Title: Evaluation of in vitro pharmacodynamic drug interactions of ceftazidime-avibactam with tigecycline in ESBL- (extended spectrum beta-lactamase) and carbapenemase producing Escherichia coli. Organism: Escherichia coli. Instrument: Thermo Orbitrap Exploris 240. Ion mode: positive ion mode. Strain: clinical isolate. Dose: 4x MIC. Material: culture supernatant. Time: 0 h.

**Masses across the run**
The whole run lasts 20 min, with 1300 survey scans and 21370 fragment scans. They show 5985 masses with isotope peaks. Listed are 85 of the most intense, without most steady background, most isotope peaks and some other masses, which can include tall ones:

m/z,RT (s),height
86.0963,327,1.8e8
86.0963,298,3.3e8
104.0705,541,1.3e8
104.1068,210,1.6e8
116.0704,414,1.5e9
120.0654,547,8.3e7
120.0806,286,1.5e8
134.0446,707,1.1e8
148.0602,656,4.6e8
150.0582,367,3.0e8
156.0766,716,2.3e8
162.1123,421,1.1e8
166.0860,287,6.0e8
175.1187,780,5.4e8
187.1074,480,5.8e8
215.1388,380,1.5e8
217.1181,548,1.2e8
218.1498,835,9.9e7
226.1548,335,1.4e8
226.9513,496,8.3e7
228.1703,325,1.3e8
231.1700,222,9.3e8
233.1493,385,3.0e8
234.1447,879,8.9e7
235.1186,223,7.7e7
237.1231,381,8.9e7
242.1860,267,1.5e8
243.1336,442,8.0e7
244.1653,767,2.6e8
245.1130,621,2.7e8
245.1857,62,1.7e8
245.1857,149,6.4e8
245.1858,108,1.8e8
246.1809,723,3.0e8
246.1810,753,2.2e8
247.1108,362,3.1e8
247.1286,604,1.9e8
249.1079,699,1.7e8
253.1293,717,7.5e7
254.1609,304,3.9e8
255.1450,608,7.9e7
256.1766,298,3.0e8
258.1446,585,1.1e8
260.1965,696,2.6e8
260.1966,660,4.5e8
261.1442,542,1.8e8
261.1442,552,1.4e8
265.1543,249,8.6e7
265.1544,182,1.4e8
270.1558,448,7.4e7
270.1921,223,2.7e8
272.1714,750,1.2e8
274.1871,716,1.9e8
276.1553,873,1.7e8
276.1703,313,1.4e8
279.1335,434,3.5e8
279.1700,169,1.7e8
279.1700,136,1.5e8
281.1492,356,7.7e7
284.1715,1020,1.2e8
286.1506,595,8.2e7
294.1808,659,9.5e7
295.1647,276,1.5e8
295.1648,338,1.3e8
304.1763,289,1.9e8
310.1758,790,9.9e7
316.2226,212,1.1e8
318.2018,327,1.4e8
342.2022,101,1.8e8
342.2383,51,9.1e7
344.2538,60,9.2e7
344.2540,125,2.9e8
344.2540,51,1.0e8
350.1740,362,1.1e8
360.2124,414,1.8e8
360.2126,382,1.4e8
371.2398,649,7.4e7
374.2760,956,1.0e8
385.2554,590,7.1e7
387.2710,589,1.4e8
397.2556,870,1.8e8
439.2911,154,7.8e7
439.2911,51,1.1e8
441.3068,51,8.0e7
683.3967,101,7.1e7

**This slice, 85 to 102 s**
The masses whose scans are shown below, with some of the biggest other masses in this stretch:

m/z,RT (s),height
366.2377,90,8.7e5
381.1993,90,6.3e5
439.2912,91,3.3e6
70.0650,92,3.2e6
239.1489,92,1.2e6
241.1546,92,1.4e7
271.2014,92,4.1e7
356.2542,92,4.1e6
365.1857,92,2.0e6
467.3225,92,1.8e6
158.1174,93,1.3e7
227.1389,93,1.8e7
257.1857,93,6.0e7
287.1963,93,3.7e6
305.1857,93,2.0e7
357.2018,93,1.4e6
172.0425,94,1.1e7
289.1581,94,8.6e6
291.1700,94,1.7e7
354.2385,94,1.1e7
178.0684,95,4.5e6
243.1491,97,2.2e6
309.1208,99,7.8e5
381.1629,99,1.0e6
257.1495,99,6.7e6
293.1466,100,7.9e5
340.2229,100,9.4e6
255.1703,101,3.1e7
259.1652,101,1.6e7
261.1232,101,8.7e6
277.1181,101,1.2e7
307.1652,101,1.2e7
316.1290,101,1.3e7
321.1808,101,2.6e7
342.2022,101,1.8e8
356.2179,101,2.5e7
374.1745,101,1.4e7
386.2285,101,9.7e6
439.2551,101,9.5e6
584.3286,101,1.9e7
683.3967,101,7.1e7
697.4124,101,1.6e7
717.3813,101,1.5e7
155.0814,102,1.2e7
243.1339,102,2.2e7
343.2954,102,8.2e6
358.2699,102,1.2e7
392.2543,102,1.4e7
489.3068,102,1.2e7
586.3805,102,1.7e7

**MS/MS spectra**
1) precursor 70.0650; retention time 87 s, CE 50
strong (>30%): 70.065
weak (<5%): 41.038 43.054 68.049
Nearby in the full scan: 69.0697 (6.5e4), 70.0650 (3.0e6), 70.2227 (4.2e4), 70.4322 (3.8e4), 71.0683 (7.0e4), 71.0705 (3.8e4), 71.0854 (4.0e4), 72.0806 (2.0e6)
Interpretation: Composition C4H8N+; not identified further.
Assigned peaks: 70.065 precursor; 43.054 C3H7+ loss of HCN; 41.038 C3H5+ loss of CH3N

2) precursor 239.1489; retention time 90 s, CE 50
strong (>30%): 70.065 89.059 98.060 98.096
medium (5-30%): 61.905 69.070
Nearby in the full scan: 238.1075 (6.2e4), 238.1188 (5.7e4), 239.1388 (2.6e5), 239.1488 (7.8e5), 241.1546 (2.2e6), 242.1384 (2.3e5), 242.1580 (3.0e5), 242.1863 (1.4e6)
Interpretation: Low-mass fragments fit 98.096 C6H12N+, 98.060 C5H8NO+, 89.059 C4H9O2+, 70.065 C4H8N+. Often a marker: 89.059 (polyethylene glycol unit), 70.065 (proline immonium); isomers are possible.

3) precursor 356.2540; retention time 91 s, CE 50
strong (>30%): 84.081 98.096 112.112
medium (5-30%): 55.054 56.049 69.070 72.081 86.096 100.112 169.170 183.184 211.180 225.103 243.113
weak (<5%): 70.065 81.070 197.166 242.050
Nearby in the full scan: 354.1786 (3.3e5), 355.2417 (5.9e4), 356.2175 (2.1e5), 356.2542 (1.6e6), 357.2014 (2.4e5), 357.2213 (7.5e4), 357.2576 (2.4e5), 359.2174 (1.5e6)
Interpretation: Likely formula C18H33N3O4 ([M+H]+, ion C18H34N3O4+). Likely class: Carboxylic acids and derivatives.
Assigned peaks: 211.180 C12H23N2O+ loss of C6H11NO3; 183.184 C11H23N2+ loss of C7H11NO4; 169.170 C10H21N2+ loss of C8H13NO4; 112.112 C7H14N+; 100.112 C6H14N+; 98.096 C6H12N+; 86.096 C5H12N+; 84.081 C5H10N+; 81.070 C6H9+; 72.081 C4H10N+; 69.070 C5H9+; 56.049 C3H6N+; 55.054 C4H7+

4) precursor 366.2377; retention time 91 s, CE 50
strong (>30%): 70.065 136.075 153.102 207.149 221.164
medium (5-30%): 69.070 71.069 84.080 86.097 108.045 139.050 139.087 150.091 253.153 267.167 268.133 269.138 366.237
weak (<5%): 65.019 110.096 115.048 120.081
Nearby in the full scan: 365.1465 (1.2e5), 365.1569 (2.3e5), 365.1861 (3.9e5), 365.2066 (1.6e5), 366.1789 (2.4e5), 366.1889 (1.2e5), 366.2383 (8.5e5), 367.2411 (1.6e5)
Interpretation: Best ion formula, uncertain: C19H32N3O4+. Another ion of the same compound would help confirm this.
Assigned peaks: 366.237 precursor; 269.138 C12H19N3O4+•; 221.164 C13H21N2O+ loss of C6H11NO3; 207.149 C12H19N2O+ loss of C7H13NO3; 153.102 C8H13N2O+; 150.091 C9H12NO+; 139.087 C7H11N2O+; 139.050 C6H7N2O2+; 136.075 C8H10NO+; 120.081 C8H10N+; 110.096 C7H12N+; 108.045 C6H6NO+; 86.097 C5H12N+; 84.080 C5H10N+; 70.065 C4H8N+; 69.070 C5H9+

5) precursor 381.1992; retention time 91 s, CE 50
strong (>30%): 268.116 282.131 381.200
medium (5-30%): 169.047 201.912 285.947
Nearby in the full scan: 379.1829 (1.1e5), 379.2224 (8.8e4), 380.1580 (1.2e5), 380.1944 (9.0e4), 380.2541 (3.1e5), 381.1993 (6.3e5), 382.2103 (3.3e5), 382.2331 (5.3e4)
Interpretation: Composition C17H30N2NaO6+; not identified further. Likely class: Carboxylic acids and derivatives.
Assigned peaks: 381.200 precursor; 282.131 C12H21NNaO5+ loss of C5H9NO; 268.116 C11H19NNaO5+ loss of C6H11NO; 169.047 C6H10NaO4+

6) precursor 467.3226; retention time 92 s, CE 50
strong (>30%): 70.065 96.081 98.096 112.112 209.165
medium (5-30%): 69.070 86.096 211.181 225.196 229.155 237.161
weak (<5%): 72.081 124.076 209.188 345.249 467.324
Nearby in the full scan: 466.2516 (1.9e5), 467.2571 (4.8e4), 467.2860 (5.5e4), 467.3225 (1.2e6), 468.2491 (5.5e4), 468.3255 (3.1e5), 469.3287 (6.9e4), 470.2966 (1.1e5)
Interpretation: C24H43N4O5+ fits the precursor's mass; [M+H]+ of C24H42N4O5. Structure not assigned.
Assigned peaks: 467.324 precursor; 229.155 C11H21N2O3+; 225.196 C13H25N2O+; 211.181 C12H23N2O+; 209.165 C12H21N2O+; 124.076 C7H10NO+; 112.112 C7H14N+; 98.096 C6H12N+; 96.081 C6H10N+; 86.096 C5H12N+; 72.081 C4H10N+; 70.065 C4H8N+; 69.070 C5H9+

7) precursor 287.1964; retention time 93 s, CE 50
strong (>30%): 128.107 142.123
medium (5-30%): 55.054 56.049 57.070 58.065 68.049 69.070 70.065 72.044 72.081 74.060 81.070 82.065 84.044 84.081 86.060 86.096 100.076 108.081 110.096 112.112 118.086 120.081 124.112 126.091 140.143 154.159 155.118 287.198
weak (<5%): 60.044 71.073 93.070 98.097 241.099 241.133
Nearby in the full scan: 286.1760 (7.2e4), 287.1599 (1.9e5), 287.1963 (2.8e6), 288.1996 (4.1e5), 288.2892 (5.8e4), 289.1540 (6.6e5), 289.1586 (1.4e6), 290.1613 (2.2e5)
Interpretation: Likely formula C14H26N2O4 ([M+H]+, ion C14H27N2O4+). Likely class: Carboxylic acids and derivatives.
Assigned peaks: 287.198 precursor; 155.118 C8H15N2O+ loss of C6H12O3; 154.159 C10H20N+ loss of C4H7NO4; 142.123 C8H16NO+ loss of C6H11NO3; 140.143 C9H18N+ loss of C5H9NO4; 128.107 C7H14NO+ loss of C7H13NO3; 126.091 C7H12NO+ loss of C7H15NO3; 124.112 C8H14N+ loss of C6H13NO4; 120.081 C8H10N+; 118.086 C5H12NO2+ loss of C9H15NO2; 112.112 C7H14N+ loss of C7H13NO4; 110.096 C7H12N+ loss of C7H15NO4; 108.081 C7H10N+ loss of C7H17NO4; 100.076 C5H10NO+ loss of C9H17NO3; 98.097 C6H12N+ loss of C8H15NO4; 86.096 C5H12N+; 86.060 C4H8NO+; 84.081 C5H10N+; 84.044 C4H6NO+; 82.065 C5H8N+; 81.070 C6H9+; 74.060 C3H8NO+; 72.081 C4H10N+; 72.044 C3H6NO+; 70.065 C4H8N+; 69.070 C5H9+; 68.049 C4H6N+; 58.065 C3H8N+; 57.070 C4H9+; 56.049 C3H6N+; 55.054 C4H7+

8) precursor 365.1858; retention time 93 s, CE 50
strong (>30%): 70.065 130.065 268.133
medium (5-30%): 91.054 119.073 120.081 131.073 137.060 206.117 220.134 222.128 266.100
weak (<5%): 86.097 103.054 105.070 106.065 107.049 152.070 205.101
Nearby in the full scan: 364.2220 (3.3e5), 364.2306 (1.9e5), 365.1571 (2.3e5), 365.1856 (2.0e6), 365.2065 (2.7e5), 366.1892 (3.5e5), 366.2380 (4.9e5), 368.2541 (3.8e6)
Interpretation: Likely formula C22H24N2O3 ([M+H]+, ion C22H25N2O3+).
Assigned peaks: 268.133 C17H18NO2+ loss of C5H7NO; 222.128 C16H16N+ loss of C6H9NO3; 220.134 C13H18NO2+ loss of C9H7NO; 206.117 C12H16NO2+ loss of C10H9NO; 137.060 C8H9O2+; 130.065 C9H8N+; 120.081 C8H10N+; 119.073 C8H9N+•; 103.054 C8H7+; 91.054 C7H7+; 70.065 C4H8N+

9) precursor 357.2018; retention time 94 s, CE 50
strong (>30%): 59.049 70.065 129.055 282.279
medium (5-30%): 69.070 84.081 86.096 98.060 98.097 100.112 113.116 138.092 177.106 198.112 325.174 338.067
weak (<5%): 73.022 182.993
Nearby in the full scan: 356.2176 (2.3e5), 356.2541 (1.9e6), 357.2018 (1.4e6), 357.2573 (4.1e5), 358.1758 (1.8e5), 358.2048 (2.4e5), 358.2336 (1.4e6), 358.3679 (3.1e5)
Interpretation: Likely formula C17H28N2O6 ([M+H]+, ion C17H29N2O6+). Likely class: Carboxylic acids and derivatives.
Assigned peaks: 198.112 C10H16NO3+ loss of C7H13NO3; 138.092 C8H12NO+; 129.055 C6H9O3+; 100.112 C6H14N+; 98.097 C6H12N+; 98.060 C5H8NO+; 86.096 C5H12N+; 84.081 C5H10N+; 70.065 C4H8N+; 69.070 C5H9+; 59.049 C3H7O+

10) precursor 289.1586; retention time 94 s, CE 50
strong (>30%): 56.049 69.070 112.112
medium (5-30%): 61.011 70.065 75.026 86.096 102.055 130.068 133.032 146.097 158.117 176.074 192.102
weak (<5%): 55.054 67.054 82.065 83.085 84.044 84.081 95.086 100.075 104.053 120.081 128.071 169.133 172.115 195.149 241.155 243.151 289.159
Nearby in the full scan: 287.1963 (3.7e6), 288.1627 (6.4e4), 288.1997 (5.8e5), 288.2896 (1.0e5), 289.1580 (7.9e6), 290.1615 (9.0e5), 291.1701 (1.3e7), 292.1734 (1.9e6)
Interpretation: Best ion formula, uncertain: C13H25N2O3S+.
Assigned peaks: 289.159 precursor; 192.102 C11H14NO2+; 176.074 C7H14NO2S+ loss of C6H11NO; 158.117 C8H16NO2+ loss of C5H9NOS; 146.097 C10H12N+; 133.032 C5H9O2S+ loss of C8H16N2O; 130.068 C6H12NS+ loss of C7H13NO3; 112.112 C7H14N+ loss of C6H11NO3S; 104.053 C4H10NS+ loss of C9H15NO3; 102.055 C4H8NO2+ loss of C9H17NOS; 86.096 C5H12N+; 75.026 C3H7S+; 70.065 C4H8N+; 69.070 C5H9+; 61.011 C2H5S+; 56.049 C3H6N+

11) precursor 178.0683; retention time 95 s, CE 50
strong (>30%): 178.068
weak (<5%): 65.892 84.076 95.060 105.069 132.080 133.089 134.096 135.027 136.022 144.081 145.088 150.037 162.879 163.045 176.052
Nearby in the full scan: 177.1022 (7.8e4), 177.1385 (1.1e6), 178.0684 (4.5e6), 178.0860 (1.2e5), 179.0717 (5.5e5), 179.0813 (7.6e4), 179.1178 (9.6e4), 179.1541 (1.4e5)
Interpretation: Composition C10H12NS+; not identified further.
Assigned peaks: 178.068 precursor; 163.045 C9H9NS+•; 150.037 C8H8NS+ loss of C2H4; 145.088 C10H11N+•; 144.081 C10H10N+ loss of H2S; 136.022 C7H6NS+ loss of C3H6; 135.027 C8H7S+ loss of C2H5N; 134.096 C9H12N+ loss of CS; 132.080 C9H10N+ loss of CH2S; 105.069 C8H9+ loss of C2H3NS

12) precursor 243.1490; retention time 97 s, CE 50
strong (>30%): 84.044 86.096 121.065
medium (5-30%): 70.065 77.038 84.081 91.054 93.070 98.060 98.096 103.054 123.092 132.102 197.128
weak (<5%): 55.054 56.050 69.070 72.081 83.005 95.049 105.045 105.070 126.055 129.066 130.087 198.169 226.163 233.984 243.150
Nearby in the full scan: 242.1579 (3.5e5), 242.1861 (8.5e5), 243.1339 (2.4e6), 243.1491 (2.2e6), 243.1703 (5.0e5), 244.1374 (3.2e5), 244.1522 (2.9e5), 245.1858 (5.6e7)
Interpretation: Composition C15H19N2O+; not identified further.
Assigned peaks: 243.150 precursor; 123.092 C7H11N2+ loss of C8H8O; 121.065 C8H9O+ loss of C7H10N2; 103.054 C8H7+ loss of C7H12N2O; 98.096 C6H12N+ loss of C9H7NO; 98.060 C5H8NO+ loss of C10H11N; 93.070 C7H9+ loss of C8H10N2O; 91.054 C7H7+ loss of C8H12N2O; 86.096 C5H12N+ loss of C10H7NO; 84.081 C5H10N+ loss of C10H9NO; 84.044 C4H6NO+ loss of C11H13N; 77.038 C6H5+ loss of C9H14N2O; 70.065 C4H8N+ loss of C11H11NO

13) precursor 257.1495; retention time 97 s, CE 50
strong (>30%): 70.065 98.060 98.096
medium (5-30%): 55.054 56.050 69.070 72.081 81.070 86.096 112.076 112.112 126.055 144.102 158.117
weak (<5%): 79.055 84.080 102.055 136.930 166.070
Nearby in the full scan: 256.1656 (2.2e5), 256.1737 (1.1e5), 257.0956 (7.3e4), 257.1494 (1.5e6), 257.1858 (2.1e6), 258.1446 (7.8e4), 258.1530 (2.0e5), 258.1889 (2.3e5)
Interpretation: Composition C12H21N2O4+; not identified further.
Assigned peaks: 158.117 C8H16NO2+ loss of C4H5NO2; 144.102 C7H14NO2+ loss of C5H7NO2; 126.055 C6H8NO2+ loss of C6H13NO2; 112.112 C7H14N+ loss of C5H7NO4; 112.076 C6H10NO+ loss of C6H11NO3; 102.055 C4H8NO2+ loss of C8H13NO2; 98.096 C6H12N+ loss of C6H9NO4; 98.060 C5H8NO+ loss of C7H13NO3; 86.096 C5H12N+ loss of C7H9NO4; 84.080 C5H10N+ loss of C7H11NO4; 81.070 C6H9+ loss of C6H12N2O4; 72.081 C4H10N+ loss of C8H11NO4; 70.065 C4H8N+ loss of C8H13NO4; 69.070 C5H9+ loss of C7H12N2O4; 56.050 C3H6N+; 55.054 C4H7+

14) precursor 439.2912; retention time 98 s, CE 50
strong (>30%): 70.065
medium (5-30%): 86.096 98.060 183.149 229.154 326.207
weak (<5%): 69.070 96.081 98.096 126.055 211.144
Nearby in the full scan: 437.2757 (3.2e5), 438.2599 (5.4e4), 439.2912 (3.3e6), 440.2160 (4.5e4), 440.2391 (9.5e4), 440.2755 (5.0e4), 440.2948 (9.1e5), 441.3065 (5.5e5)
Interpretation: Likely formula C22H38N4O5 ([M+H]+, ion C22H39N4O5+). Likely class: Polypeptides.
Ranked candidates for C22H38N4O5 [M+H]+: CC(C)CC(N)C(=O)N1CCCC1C(=O)N1CCCC1C(=O)NC(CC(C)C)C(=O)O: 0.04; CCC(C)C(NC(=O)C1CCCN1C(=O)C1CCCN1C(=O)C(N)CC(C)C)C(=O)O (in silico): 0.04; CCC(C)C(N)C(=O)N1CCCC1C(=O)N1CCCC1C(=O)NC(C(=O)O)C(C)CC (in silico): 0.03; CCC(C)C(N)C(=O)N1CCCC1C(=O)N1CCCC1C(=O)NC(CC(C)C)C(=O)O (in silico): 0.03; something else: 0.86
Assigned peaks: 326.207 C16H28N3O4+ loss of C6H11NO; 229.154 C11H21N2O3+; 183.149 C10H19N2O+; 98.060 C5H8NO+; 86.096 C5H12N+; 70.065 C4H8N+

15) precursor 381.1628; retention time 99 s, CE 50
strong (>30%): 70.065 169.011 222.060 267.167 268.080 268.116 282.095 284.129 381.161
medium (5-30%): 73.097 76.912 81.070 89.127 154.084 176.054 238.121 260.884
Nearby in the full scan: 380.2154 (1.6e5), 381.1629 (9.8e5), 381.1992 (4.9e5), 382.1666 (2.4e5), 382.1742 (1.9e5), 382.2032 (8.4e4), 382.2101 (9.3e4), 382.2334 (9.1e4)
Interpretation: Likely formula C16H26N2O7 ([M+Na]+, ion C16H26N2NaO7+).
Ranked candidates for C16H26N2O7 [M+Na]+: CC(C)CC(NC(=O)C(=O)CCC(=O)O)C(=O)NC(C(=O)O)C(C)C (in silico): 0.12; CCC(C)C(NC(=O)C(=O)CCC(=O)O)C(=O)NC(C(=O)O)C(C)C (in silico): 0.06; something else: 0.82
Assigned peaks: 381.161 precursor; 282.095 C11H17NNaO6+ loss of C5H9NO; 268.116 C11H19NNaO5+ loss of C5H7NO2; 268.080 C10H15NNaO6+ loss of C6H11NO; 267.167 C12H24N2NaO3+ loss of C4H2O4; 222.060 C7H12NO7+ loss of C9H14NNa; 176.054 C4H11NNaO5+; 169.011 C5H6NaO5+; 154.084 C6H13NNaO2+; 81.070 C6H9+; 70.065 C4H8N+

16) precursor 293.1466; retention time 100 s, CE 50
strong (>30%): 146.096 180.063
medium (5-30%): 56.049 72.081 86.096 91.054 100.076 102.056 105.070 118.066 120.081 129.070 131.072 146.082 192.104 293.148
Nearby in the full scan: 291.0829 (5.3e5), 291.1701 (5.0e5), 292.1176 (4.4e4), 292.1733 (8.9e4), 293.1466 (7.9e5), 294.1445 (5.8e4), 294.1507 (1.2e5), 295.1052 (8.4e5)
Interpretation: Likely formula C13H22N2O4 ([M+Na]+, ion C13H22N2NaO4+). Likely class: Carboxylic acids and derivatives. Another ion of the same compound would help confirm this.
Assigned peaks: 293.148 precursor; 180.063 C7H11NNaO3+ loss of C6H11NO; 146.096 C10H12N+; 146.082 C6H12NO3+ loss of C7H10NNaO; 129.070 C10H9+; 120.081 C8H10N+ loss of C5H12NNaO4; 118.066 C8H8N+; 105.070 C8H9+ loss of C5H13N2NaO4; 102.056 C4H8NO2+ loss of C9H14NNaO2; 100.076 C5H10NO+ loss of C8H12NNaO3; 91.054 C7H7+; 86.096 C5H12N+; 72.081 C4H10N+; 56.049 C3H6N+

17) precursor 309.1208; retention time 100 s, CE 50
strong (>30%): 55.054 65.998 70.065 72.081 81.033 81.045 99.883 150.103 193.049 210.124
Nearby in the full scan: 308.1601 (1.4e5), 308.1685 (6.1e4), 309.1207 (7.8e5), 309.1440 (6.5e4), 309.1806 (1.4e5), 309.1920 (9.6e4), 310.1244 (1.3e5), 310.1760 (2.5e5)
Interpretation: Likely formula C13H22N2O4 ([M+K]+, ion C13H22KN2O4+). Likely class: Carboxylic acids and derivatives. Another ion of the same compound would help confirm this.
Assigned peaks: 81.045 C4H5N2+; 81.033 C5H5O+; 72.081 C4H10N+; 70.065 C4H8N+; 65.998 C3NO+; 55.054 C4H7+

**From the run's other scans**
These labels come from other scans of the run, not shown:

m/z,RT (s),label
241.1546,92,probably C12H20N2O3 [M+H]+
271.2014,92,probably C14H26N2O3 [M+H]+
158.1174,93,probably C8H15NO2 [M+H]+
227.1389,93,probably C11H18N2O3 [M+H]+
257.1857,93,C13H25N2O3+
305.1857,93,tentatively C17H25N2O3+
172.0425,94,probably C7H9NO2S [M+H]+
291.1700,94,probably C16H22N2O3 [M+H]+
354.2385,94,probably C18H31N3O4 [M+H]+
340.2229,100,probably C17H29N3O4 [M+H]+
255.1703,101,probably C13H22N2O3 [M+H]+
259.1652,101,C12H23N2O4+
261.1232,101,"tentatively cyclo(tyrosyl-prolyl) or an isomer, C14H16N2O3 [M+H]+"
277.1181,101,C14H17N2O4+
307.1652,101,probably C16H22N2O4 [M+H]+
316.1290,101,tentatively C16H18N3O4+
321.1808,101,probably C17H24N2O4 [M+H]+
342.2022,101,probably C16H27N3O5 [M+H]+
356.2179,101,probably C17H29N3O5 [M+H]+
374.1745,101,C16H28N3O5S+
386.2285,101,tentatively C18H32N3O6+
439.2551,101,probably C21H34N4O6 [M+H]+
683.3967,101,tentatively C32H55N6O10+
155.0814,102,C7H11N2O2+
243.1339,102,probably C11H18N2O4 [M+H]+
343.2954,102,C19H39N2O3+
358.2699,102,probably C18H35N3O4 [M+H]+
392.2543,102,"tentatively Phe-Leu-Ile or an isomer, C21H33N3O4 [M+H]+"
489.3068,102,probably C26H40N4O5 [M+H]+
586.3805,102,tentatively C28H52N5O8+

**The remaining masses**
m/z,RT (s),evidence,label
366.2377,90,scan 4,tentatively C19H32N3O4+
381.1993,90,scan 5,C17H30N2NaO6+
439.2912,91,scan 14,probably C22H38N4O5 [M+H]+
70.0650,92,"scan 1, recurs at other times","C4H8N+ (perhaps background, or a peak's tail)"
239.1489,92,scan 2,unlabelled
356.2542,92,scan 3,probably C18H33N3O4 [M+H]+
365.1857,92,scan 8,probably C22H24N2O3 [M+H]+
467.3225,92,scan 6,probably C24H42N4O5 [M+H]+
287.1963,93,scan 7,probably C14H26N2O4 [M+H]+
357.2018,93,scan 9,probably C17H28N2O6 [M+H]+
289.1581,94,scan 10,tentatively C13H25N2O3S+
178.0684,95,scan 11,C10H12NS+
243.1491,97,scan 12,C15H19N2O+
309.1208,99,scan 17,probably C13H22N2O4 [M+K]+
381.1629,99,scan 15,probably C16H26N2O7 [M+Na]+
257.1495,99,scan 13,C12H21N2O4+
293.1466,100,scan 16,probably C13H22N2O4 [M+Na]+
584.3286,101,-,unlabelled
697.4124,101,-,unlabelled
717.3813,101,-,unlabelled